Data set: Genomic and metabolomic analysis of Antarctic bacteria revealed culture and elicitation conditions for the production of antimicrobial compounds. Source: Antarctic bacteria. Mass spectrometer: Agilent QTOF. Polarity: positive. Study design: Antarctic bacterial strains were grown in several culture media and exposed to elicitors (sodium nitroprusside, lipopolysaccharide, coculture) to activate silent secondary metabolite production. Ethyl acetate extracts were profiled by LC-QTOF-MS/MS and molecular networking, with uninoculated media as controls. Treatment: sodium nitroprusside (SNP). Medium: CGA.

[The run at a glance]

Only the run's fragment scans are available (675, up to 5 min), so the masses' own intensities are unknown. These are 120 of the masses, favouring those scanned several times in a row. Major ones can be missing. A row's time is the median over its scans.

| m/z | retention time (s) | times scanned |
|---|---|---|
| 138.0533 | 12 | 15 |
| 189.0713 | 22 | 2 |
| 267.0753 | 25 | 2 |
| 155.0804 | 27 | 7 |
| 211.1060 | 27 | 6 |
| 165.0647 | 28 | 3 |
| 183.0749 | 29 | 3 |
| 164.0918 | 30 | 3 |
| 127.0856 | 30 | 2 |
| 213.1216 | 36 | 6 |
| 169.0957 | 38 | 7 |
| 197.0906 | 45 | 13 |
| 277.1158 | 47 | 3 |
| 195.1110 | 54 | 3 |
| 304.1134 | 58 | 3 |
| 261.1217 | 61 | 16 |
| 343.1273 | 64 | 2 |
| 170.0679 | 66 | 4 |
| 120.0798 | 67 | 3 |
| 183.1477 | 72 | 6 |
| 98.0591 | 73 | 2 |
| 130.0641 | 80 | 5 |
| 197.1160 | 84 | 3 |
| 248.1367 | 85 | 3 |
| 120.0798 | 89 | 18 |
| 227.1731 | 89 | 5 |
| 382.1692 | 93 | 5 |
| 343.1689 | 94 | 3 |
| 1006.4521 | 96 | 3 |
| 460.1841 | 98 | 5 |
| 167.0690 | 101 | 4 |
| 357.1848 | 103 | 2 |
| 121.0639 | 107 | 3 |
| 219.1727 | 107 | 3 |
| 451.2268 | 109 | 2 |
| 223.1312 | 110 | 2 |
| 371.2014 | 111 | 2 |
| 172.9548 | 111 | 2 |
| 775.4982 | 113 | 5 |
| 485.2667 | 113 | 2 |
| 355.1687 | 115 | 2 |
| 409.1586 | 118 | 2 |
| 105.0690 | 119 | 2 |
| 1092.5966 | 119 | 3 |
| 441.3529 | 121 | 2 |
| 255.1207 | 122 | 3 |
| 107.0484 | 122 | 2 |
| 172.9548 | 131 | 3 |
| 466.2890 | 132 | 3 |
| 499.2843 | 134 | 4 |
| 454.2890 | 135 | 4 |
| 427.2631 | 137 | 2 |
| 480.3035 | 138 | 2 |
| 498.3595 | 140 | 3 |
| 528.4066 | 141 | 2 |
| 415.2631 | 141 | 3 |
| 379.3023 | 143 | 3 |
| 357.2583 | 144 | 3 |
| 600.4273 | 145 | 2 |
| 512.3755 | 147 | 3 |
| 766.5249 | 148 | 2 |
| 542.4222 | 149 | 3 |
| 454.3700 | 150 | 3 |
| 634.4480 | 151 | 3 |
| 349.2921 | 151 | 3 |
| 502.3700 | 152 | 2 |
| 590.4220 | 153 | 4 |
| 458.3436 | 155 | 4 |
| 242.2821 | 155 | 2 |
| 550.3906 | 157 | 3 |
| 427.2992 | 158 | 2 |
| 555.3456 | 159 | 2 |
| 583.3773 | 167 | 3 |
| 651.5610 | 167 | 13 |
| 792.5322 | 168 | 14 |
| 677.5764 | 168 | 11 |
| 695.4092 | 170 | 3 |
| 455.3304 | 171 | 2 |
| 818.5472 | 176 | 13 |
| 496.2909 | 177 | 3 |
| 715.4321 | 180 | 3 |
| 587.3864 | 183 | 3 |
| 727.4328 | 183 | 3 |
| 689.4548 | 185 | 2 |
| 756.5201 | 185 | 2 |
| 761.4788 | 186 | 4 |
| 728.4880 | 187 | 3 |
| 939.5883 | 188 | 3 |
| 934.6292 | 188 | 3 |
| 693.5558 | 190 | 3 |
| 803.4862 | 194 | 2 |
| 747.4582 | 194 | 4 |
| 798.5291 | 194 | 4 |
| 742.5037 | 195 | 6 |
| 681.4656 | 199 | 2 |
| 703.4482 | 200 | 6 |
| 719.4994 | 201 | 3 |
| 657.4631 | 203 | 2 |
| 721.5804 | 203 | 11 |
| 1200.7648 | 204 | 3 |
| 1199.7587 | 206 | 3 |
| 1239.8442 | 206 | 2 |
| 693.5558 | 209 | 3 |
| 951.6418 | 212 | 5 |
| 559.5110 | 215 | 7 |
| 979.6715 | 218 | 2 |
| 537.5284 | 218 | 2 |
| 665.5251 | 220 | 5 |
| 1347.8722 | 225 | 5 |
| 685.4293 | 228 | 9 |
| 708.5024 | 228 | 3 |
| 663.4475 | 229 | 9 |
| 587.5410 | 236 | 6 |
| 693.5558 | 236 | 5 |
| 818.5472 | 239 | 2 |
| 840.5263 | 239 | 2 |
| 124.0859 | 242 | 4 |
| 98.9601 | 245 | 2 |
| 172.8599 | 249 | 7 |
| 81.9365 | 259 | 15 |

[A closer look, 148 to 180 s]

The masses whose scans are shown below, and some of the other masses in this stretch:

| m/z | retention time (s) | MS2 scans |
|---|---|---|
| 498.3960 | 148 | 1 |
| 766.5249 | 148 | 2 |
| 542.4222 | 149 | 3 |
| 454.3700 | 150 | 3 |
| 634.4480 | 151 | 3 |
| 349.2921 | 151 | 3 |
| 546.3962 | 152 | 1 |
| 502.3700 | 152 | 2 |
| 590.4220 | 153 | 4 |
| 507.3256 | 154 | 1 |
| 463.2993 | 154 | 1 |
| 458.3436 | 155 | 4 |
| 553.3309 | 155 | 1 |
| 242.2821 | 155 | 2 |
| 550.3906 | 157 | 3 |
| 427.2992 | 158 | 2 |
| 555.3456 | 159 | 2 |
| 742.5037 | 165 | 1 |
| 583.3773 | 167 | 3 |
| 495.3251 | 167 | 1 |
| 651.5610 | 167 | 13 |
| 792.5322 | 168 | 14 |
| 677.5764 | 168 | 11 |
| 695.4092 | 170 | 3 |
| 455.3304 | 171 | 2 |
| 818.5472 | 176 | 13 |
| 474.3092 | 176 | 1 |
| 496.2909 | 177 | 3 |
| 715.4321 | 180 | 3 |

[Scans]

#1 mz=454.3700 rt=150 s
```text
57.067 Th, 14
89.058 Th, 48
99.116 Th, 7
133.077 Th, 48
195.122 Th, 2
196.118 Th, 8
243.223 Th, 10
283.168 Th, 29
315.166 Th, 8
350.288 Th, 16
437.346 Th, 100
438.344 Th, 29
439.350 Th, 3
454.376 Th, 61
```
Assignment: The ion is C23H52NO7+. Class: Organooxygen compounds. This scan alone may not settle the call.
Peaks:
  89.058: C4H9O2+
  99.116: C7H15+
  196.118: C7H18NO5+
  350.288: C18H40NO5+
  437.346: C23H49O7+
  438.344: C22H48NO7+
  454.376: C23H52NO7+ (precursor)

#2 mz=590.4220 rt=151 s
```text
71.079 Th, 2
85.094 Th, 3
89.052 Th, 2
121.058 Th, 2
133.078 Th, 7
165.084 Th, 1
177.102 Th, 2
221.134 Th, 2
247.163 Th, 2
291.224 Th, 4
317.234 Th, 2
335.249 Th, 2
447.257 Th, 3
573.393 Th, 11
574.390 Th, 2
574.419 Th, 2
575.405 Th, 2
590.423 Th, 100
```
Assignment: The ion is C31H60NO9+. This scan alone may not settle the call.

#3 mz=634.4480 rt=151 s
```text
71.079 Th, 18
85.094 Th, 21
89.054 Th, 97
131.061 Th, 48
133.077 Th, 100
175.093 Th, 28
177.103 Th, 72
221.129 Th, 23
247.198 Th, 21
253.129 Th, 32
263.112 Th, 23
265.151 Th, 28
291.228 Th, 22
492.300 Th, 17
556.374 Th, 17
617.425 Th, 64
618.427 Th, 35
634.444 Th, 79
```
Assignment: The ion is C33H64NO10+. This scan alone may not settle the call. Some main peaks are unassigned, so the spectrum may be mixed.

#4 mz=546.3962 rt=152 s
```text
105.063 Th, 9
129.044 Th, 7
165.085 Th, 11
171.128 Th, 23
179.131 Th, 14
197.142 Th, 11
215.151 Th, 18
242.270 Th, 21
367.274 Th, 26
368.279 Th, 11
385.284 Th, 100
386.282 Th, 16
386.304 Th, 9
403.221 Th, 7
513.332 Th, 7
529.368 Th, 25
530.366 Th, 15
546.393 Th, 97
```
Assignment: The ion is C29H56NO8+. This scan alone may not settle the call.
Peaks:
  529.368: C29H53O8+
  530.366: C28H52NO8+
  546.393: C29H56NO8+ (precursor)

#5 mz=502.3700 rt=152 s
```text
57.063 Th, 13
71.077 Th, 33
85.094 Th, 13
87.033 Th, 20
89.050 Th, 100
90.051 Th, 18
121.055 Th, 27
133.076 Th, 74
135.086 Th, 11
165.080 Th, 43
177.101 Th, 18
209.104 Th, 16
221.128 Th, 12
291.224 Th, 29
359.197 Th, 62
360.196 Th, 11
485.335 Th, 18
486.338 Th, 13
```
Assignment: Ion formula probably C27H52NO7+. This scan alone may not settle the call. Some main peaks are unassigned, so the spectrum may be mixed.

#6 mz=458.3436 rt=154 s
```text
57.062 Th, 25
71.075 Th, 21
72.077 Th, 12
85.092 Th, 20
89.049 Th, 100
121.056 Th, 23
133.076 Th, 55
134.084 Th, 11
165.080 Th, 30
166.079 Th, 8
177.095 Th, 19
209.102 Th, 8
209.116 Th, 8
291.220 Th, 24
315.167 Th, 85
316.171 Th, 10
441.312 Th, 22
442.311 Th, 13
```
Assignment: Ion formula probably C25H48NO6+. This ion alone may not settle the call. Some main peaks are unassigned, so the spectrum may be mixed.

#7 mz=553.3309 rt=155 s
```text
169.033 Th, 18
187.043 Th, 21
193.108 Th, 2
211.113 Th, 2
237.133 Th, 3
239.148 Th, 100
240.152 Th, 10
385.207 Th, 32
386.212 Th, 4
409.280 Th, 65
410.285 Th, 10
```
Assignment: C28H50NaO9+; most likely C28H50O9 as [M+Na]+. No structure assigned. Class: Fatty Acyls. This scan alone may not settle the call.
Peaks:
  169.033: C4H9O7+
  187.043: C4H11O8+
  239.148: C10H23O6+
  409.280: C20H41O8+

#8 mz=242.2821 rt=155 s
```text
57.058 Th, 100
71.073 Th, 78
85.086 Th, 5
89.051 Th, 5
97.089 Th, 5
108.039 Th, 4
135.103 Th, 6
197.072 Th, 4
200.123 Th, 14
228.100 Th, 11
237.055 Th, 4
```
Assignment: The ion is C16H36N+. This scan alone may not settle the call.

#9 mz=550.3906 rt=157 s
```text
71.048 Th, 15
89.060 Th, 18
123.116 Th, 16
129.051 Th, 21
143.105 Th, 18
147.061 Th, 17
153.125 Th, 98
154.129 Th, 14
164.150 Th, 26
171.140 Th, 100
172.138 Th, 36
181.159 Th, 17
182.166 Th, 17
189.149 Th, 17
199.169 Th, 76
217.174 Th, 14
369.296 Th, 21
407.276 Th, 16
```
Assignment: The ion is C28H56NO9+. This scan alone may not settle the call.

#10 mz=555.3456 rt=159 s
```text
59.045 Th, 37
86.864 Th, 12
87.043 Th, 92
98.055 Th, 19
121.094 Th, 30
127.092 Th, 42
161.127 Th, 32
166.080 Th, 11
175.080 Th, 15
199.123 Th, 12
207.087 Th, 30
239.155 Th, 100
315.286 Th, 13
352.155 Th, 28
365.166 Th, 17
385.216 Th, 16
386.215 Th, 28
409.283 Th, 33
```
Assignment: The ion is C28H52NaO9+. This scan alone may not settle the call. Some main peaks are unassigned, so the spectrum may be mixed.

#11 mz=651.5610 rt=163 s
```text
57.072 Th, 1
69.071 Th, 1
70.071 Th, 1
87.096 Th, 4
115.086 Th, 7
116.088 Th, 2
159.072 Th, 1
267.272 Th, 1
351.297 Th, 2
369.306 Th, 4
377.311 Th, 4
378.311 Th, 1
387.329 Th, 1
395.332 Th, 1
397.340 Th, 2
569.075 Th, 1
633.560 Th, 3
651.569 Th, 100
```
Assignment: C39H75N2O5+; most likely C39H74N2O5 as [M+H]+. No structure assigned. Class: Carboxylic acids and derivatives. This scan alone may not settle the call.
Structure candidates for C39H74N2O5 [M+H]+, most likely first:
  CCCCCCCCC=CCCCCCCCC(=O)OC(CCCCCCCCCCCCC)CC(=O)NC(CCCN)C(=O)O (in silico), p=11%
  CCCCCCCCC=CCCCCCCCC(=O)OC(CCCCCCCC)CCCCCCC(=O)NC(CCCN)C(=O)O, p=7%
  CCCCCCC=CCCCCCCCC(=O)OC(CCCCCCCCC)CCCCCCCC(=O)NC(CCCN)C(=O)O, p=4%
  something else, p=78%
Peaks:
  69.071: C5H9+
  115.086: C5H11N2O+
  351.297: C21H39N2O2+
  397.340: C23H45N2O3+
  633.560: C39H73N2O4+
  651.569: C39H75N2O5+ (precursor)

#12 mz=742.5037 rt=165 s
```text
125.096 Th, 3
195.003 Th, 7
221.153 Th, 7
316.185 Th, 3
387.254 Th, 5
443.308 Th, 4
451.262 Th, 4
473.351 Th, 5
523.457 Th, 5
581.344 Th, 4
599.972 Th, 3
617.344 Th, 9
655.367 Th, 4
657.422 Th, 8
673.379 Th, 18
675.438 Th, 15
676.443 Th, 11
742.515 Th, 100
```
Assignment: The ion is C40H72NO11+. This scan alone may not settle the call.
Peaks:
  125.096: C8H13O+
  221.153: C14H21O2+
  387.254: C24H35O4+
  657.422: C35H61O11+
  675.438: C39H63O9+
  676.443: C38H62NO9+
  742.515: C40H72NO11+ (precursor)

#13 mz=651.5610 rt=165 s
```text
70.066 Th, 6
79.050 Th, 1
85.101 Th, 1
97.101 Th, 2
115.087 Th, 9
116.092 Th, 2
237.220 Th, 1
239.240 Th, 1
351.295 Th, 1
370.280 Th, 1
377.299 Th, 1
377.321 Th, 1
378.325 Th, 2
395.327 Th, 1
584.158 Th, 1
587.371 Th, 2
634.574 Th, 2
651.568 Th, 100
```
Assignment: C39H75N2O5+; most likely C39H74N2O5 as [M+H]+. No structure assigned. Class: Carboxylic acids and derivatives. This scan alone may not settle the call.
Structure candidates for C39H74N2O5 [M+H]+, most likely first:
  CCCCCCCCC=CCCCCCCCC(=O)OC(CCCCCCCCCCCCC)CC(=O)NC(CCCN)C(=O)O (in silico), p=11%
  CCCCCCCCC=CCCCCCCCC(=O)OC(CCCCCCCC)CCCCCCC(=O)NC(CCCN)C(=O)O, p=7%
  CCCCCCC=CCCCCCCCC(=O)OC(CCCCCCCCC)CCCCCCCC(=O)NC(CCCN)C(=O)O, p=4%
  something else, p=78%
Peaks:
  70.066: C4H8N+
  85.101: C6H13+
  97.101: C7H13+
  115.087: C5H11N2O+
  237.220: C16H29O+
  377.299: C19H41N2O5+
  377.321: C21H45O5+
  395.327: C23H43N2O3+
  651.568: C39H75N2O5+ (precursor)

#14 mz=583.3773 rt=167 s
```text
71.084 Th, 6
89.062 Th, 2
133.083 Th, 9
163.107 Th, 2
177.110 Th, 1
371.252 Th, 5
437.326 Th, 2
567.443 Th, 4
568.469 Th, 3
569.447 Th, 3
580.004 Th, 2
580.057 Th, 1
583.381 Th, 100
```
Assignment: The ion is C30H56NaO9+. This scan alone may not settle the call.

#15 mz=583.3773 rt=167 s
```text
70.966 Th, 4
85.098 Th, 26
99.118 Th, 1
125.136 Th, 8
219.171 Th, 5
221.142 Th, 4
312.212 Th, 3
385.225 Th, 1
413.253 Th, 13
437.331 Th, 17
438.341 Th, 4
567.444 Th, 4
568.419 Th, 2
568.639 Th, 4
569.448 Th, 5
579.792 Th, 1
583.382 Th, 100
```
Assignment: The ion is C30H56NaO9+. This scan alone may not settle the call.

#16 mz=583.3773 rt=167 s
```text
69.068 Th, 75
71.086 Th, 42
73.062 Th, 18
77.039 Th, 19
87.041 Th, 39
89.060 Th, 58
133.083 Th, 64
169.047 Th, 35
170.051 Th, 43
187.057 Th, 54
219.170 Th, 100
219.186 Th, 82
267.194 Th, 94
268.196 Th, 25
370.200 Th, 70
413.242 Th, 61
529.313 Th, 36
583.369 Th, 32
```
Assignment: C30H56NaO9+; most likely C30H56O9 as [M+Na]+. No structure assigned. Class: Fatty Acyls. This scan alone may not settle the call.
Structure candidates for C30H56O9 [M+Na]+, most likely first:
  CCCCCCCCCCCC(CC(=O)OC(CCCCCCC)CC(=O)O)OC1OC(C)C(O)C(O)C1O, p=12%
  CCCCCCCCCC(CC(=O)O)OC(=O)CC(CCCCCCCCC)OC1OC(C)C(O)C(O)C1O, p=12%
  CCCCCCCCCCCC(CC(=O)O)OC(=O)CC(CCCCCCC)OC1OC(C)C(O)C(O)C1O (in silico), p=3%
  something else, p=73%
Peaks:
  69.068: C5H9+
  71.086: C5H11+
  77.039: C6H5+
  89.060: C4H9O2+
  169.047: C6H10NaO4+
  187.057: C6H12NaO5+
  219.170: C13H24NaO+

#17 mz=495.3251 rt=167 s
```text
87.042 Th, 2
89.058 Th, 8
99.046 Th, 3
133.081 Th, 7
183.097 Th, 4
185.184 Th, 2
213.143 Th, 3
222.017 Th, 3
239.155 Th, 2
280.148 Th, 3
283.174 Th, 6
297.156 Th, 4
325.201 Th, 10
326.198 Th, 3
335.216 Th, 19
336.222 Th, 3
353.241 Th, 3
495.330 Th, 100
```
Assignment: Fragments with one fitting formula: 89.058 C4H9O2+, 87.042 C4H7O2+. Possible markers: 89.058 (polyethylene glycol unit).

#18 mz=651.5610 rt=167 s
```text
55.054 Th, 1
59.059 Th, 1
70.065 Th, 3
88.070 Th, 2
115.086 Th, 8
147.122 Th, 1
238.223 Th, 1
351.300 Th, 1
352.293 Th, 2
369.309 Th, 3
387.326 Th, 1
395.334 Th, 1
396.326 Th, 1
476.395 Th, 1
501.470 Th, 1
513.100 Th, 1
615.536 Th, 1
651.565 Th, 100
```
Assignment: C39H75N2O5+; most likely C39H74N2O5 as [M+H]+. No structure assigned. Class: Carboxylic acids and derivatives. This scan alone may not settle the call.
Structure candidates for C39H74N2O5 [M+H]+, most likely first:
  CCCCCCC=CCCCCCCCC(CC(=O)NC(CCCN)C(=O)O)OC(=O)CCCCCCCCCCCCCCC (in silico), p=9%
  CCCCCCCCC=CC(CCCCCCC(=O)NC(CCCN)C(=O)O)OC(=O)CCCCCCCCCCCCCCC, p=5%
  something else, p=86%
Peaks:
  55.054: C4H7+
  59.059: C2H7N2+
  70.065: C4H8N+
  115.086: C5H11N2O+
  369.309: C21H41N2O3+
  651.565: C39H75N2O5+ (precursor)

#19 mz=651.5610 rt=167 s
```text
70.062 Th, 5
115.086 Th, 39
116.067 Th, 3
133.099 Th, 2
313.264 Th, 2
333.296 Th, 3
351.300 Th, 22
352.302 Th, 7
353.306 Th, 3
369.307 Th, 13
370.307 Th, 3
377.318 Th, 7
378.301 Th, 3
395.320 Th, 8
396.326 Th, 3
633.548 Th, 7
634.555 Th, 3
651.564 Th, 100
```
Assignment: C39H75N2O5+; most likely C39H74N2O5 as [M+H]+. No structure assigned.
Structure candidates for C39H74N2O5 [M+H]+, most likely first:
  CCCCCCCCC=CCCCCCCCC(=O)OC(CCCCCCCC)CCCCCCC(=O)NC(CCCN)C(=O)O, p=17%
  CCCCCCCCC=CCCCCCCCC(=O)OC(CCCCCCCCCCCCC)CC(=O)NC(CCCN)C(=O)O (in silico), p=15%
  something else, p=68%
Peaks:
  115.086: C5H11N2O+
  133.099: C10H13+
  313.264: C21H33N2+
  333.296: C19H41O4+
  351.300: C21H39N2O2+
  369.307: C21H41N2O3+
  377.318: C23H41N2O2+
  378.301: C23H40NO3+
  651.564: C39H75N2O5+ (precursor)

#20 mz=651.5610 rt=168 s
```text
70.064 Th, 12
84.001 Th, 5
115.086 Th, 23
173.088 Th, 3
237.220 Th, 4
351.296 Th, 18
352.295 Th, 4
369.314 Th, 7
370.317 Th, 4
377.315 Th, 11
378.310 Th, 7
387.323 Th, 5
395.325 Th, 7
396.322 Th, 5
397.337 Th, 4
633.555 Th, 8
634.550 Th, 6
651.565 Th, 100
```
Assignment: C39H75N2O5+; most likely C39H74N2O5 as [M+H]+. No structure assigned.
Structure candidates for C39H74N2O5 [M+H]+, most likely first:
  CCCCCCCCC=CCCCCCCCC(=O)OC(CCCCCCCC)CCCCCCC(=O)NC(CCCN)C(=O)O, p=17%
  CCCCCCCCC=CCCCCCCCC(=O)OC(CCCCCCCCCCCCC)CC(=O)NC(CCCN)C(=O)O (in silico), p=15%
  something else, p=68%
Peaks:
  70.064: C4H8N+
  115.086: C5H11N2O+
  237.220: C16H29O+
  351.296: C21H39N2O2+
  369.314: C21H41N2O3+
  377.315: C23H41N2O2+
  387.323: C21H43N2O4+
  395.325: C23H43N2O3+
  397.337: C23H45N2O3+
  633.555: C39H73N2O4+
  651.565: C39H75N2O5+ (precursor)

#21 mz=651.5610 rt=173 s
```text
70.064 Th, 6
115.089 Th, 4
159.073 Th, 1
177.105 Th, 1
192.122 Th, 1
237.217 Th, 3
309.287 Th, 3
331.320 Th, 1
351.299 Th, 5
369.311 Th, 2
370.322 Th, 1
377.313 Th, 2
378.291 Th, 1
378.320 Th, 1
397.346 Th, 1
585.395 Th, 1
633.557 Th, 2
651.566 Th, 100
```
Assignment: C39H75N2O5+; most likely C39H74N2O5 as [M+H]+. No structure assigned. Class: Carboxylic acids and derivatives. This scan alone may not settle the call.
Structure candidates for C39H74N2O5 [M+H]+, most likely first:
  CCCCCCC=CCCCCCCCC(CC(=O)NC(CCCN)C(=O)O)OC(=O)CCCCCCCCCCCCCCC (in silico), p=9%
  CCCCCCCCC=CC(CCCCCCC(=O)NC(CCCN)C(=O)O)OC(=O)CCCCCCCCCCCCCCC, p=5%
  something else, p=86%
Peaks:
  70.064: C4H8N+
  192.122: C8H18NO4+
  309.287: C19H37N2O+
  331.320: C20H43O3+
  351.299: C21H39N2O2+
  369.311: C21H41N2O3+
  377.313: C23H41N2O2+
  378.320: C20H44NO5+
  633.557: C39H73N2O4+
  651.566: C39H75N2O5+ (precursor)

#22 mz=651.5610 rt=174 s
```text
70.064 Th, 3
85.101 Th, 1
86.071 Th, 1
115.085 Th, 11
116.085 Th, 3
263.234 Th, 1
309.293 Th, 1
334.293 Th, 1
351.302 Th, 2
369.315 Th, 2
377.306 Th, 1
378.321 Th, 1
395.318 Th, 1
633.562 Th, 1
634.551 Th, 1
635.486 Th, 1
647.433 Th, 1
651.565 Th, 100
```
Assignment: C39H75N2O5+; most likely C39H74N2O5 as [M+H]+. No structure assigned. Class: Carboxylic acids and derivatives. This scan alone may not settle the call.
Structure candidates for C39H74N2O5 [M+H]+, most likely first:
  CCCCCCC=CCCCCCCCC(CC(=O)NC(CCCN)C(=O)O)OC(=O)CCCCCCCCCCCCCCC (in silico), p=10%
  CCCCCCCCC=CC(CCCCCCC(=O)NC(CCCN)C(=O)O)OC(=O)CCCCCCCCCCCCCCC, p=5%
  something else, p=85%
Peaks:
  70.064: C4H8N+
  85.101: C6H13+
  115.085: C5H11N2O+
  334.293: C18H40NO4+
  377.306: C24H41O3+
  378.321: C20H44NO5+
  395.318: C24H43O4+
  651.565: C39H75N2O5+ (precursor)

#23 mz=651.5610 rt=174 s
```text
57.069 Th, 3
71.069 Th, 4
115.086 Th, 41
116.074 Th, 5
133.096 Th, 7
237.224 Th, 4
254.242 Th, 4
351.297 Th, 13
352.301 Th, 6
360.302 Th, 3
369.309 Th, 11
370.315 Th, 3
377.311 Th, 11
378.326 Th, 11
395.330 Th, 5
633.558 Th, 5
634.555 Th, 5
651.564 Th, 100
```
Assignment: C39H75N2O5+; most likely C39H74N2O5 as [M+H]+. No structure assigned. Class: Carboxylic acids and derivatives. This scan alone may not settle the call.
Structure candidates for C39H74N2O5 [M+H]+, most likely first:
  CCCCCCC=CCCCCCCCC(CC(=O)NC(CCCN)C(=O)O)OC(=O)CCCCCCCCCCCCCCC (in silico), p=9%
  CCCCCCCCC=CC(CCCCCCC(=O)NC(CCCN)C(=O)O)OC(=O)CCCCCCCCCCCCCCC, p=5%
  something else, p=86%
Peaks:
  57.069: C4H9+
  115.086: C5H11N2O+
  133.096: C5H13N2O2+
  351.297: C21H39N2O2+
  352.301: C25H38N+
  369.309: C21H41N2O3+
  633.558: C39H73N2O4+
  651.564: C39H75N2O5+ (precursor)

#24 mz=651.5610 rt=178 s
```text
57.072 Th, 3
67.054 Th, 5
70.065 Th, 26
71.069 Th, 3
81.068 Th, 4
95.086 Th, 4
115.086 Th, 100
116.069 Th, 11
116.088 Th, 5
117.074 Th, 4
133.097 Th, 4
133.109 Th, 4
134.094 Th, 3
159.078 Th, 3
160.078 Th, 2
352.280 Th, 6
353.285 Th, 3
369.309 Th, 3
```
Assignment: Tentatively CCCCCCCCC=CCCCCCCCCCCCC(=O)OC(CCCCC)CCCCCC(=O)NC(CCCN)C(=O)O or a related isomer (C39H74N2O5, [M+H]+). Class: Carboxylic acids and derivatives.
Peaks:
  67.054: C5H7+
  70.065: C4H8N+
  95.086: C7H11+
  115.086: C5H11N2O+
  116.069: C5H10NO2+
  133.097: C5H13N2O2+
  352.280: C21H38NO3+

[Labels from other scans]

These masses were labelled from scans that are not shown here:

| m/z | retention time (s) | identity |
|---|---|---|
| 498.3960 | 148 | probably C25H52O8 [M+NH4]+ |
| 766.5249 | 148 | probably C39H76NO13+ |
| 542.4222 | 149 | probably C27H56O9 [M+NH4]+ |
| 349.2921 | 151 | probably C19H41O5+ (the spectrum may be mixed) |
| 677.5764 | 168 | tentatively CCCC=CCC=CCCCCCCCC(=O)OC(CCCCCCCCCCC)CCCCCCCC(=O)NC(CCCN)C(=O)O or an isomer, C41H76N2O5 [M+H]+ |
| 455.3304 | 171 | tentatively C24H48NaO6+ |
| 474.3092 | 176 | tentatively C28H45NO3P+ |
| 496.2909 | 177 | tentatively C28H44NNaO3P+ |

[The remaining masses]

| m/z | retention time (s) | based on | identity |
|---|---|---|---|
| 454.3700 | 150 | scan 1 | probably C23H52NO7+ |
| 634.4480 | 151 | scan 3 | probably C33H64NO10+ (the spectrum may be mixed), in a PEG-type series, so probably a contaminant |
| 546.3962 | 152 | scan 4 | probably C29H56NO8+, in a PEG-type series, so probably a contaminant |
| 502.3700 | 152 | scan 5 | tentatively C27H52NO7+ (the spectrum may be mixed), in a PEG-type series, so probably a contaminant |
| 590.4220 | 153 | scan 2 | probably C31H60NO9+, in a PEG-type series, so probably a contaminant |
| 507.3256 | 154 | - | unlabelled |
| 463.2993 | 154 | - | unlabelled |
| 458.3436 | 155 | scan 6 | tentatively C25H48NO6+ (the spectrum may be mixed), in a PEG-type series, so probably a contaminant |
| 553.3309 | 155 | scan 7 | probably C28H50O9 [M+Na]+ |
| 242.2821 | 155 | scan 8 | probably C16H36N+ |
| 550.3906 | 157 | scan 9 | probably C28H56NO9+ |
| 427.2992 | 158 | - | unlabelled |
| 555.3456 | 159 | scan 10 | probably C28H52NaO9+ (the spectrum may be mixed) |
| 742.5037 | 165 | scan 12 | probably C40H72NO11+ |
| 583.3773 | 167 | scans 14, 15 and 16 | probably C30H56O9 [M+Na]+ |
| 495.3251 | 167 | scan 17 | unlabelled |
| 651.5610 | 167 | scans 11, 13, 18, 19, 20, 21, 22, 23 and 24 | tentatively CCCCCCCCC=CCCCCCCCCCCCC(=O)OC(CCCCC)CCCCCC(=O)NC(CCCN)C(=O)O or an isomer, C39H74N2O5 [M+H]+ |
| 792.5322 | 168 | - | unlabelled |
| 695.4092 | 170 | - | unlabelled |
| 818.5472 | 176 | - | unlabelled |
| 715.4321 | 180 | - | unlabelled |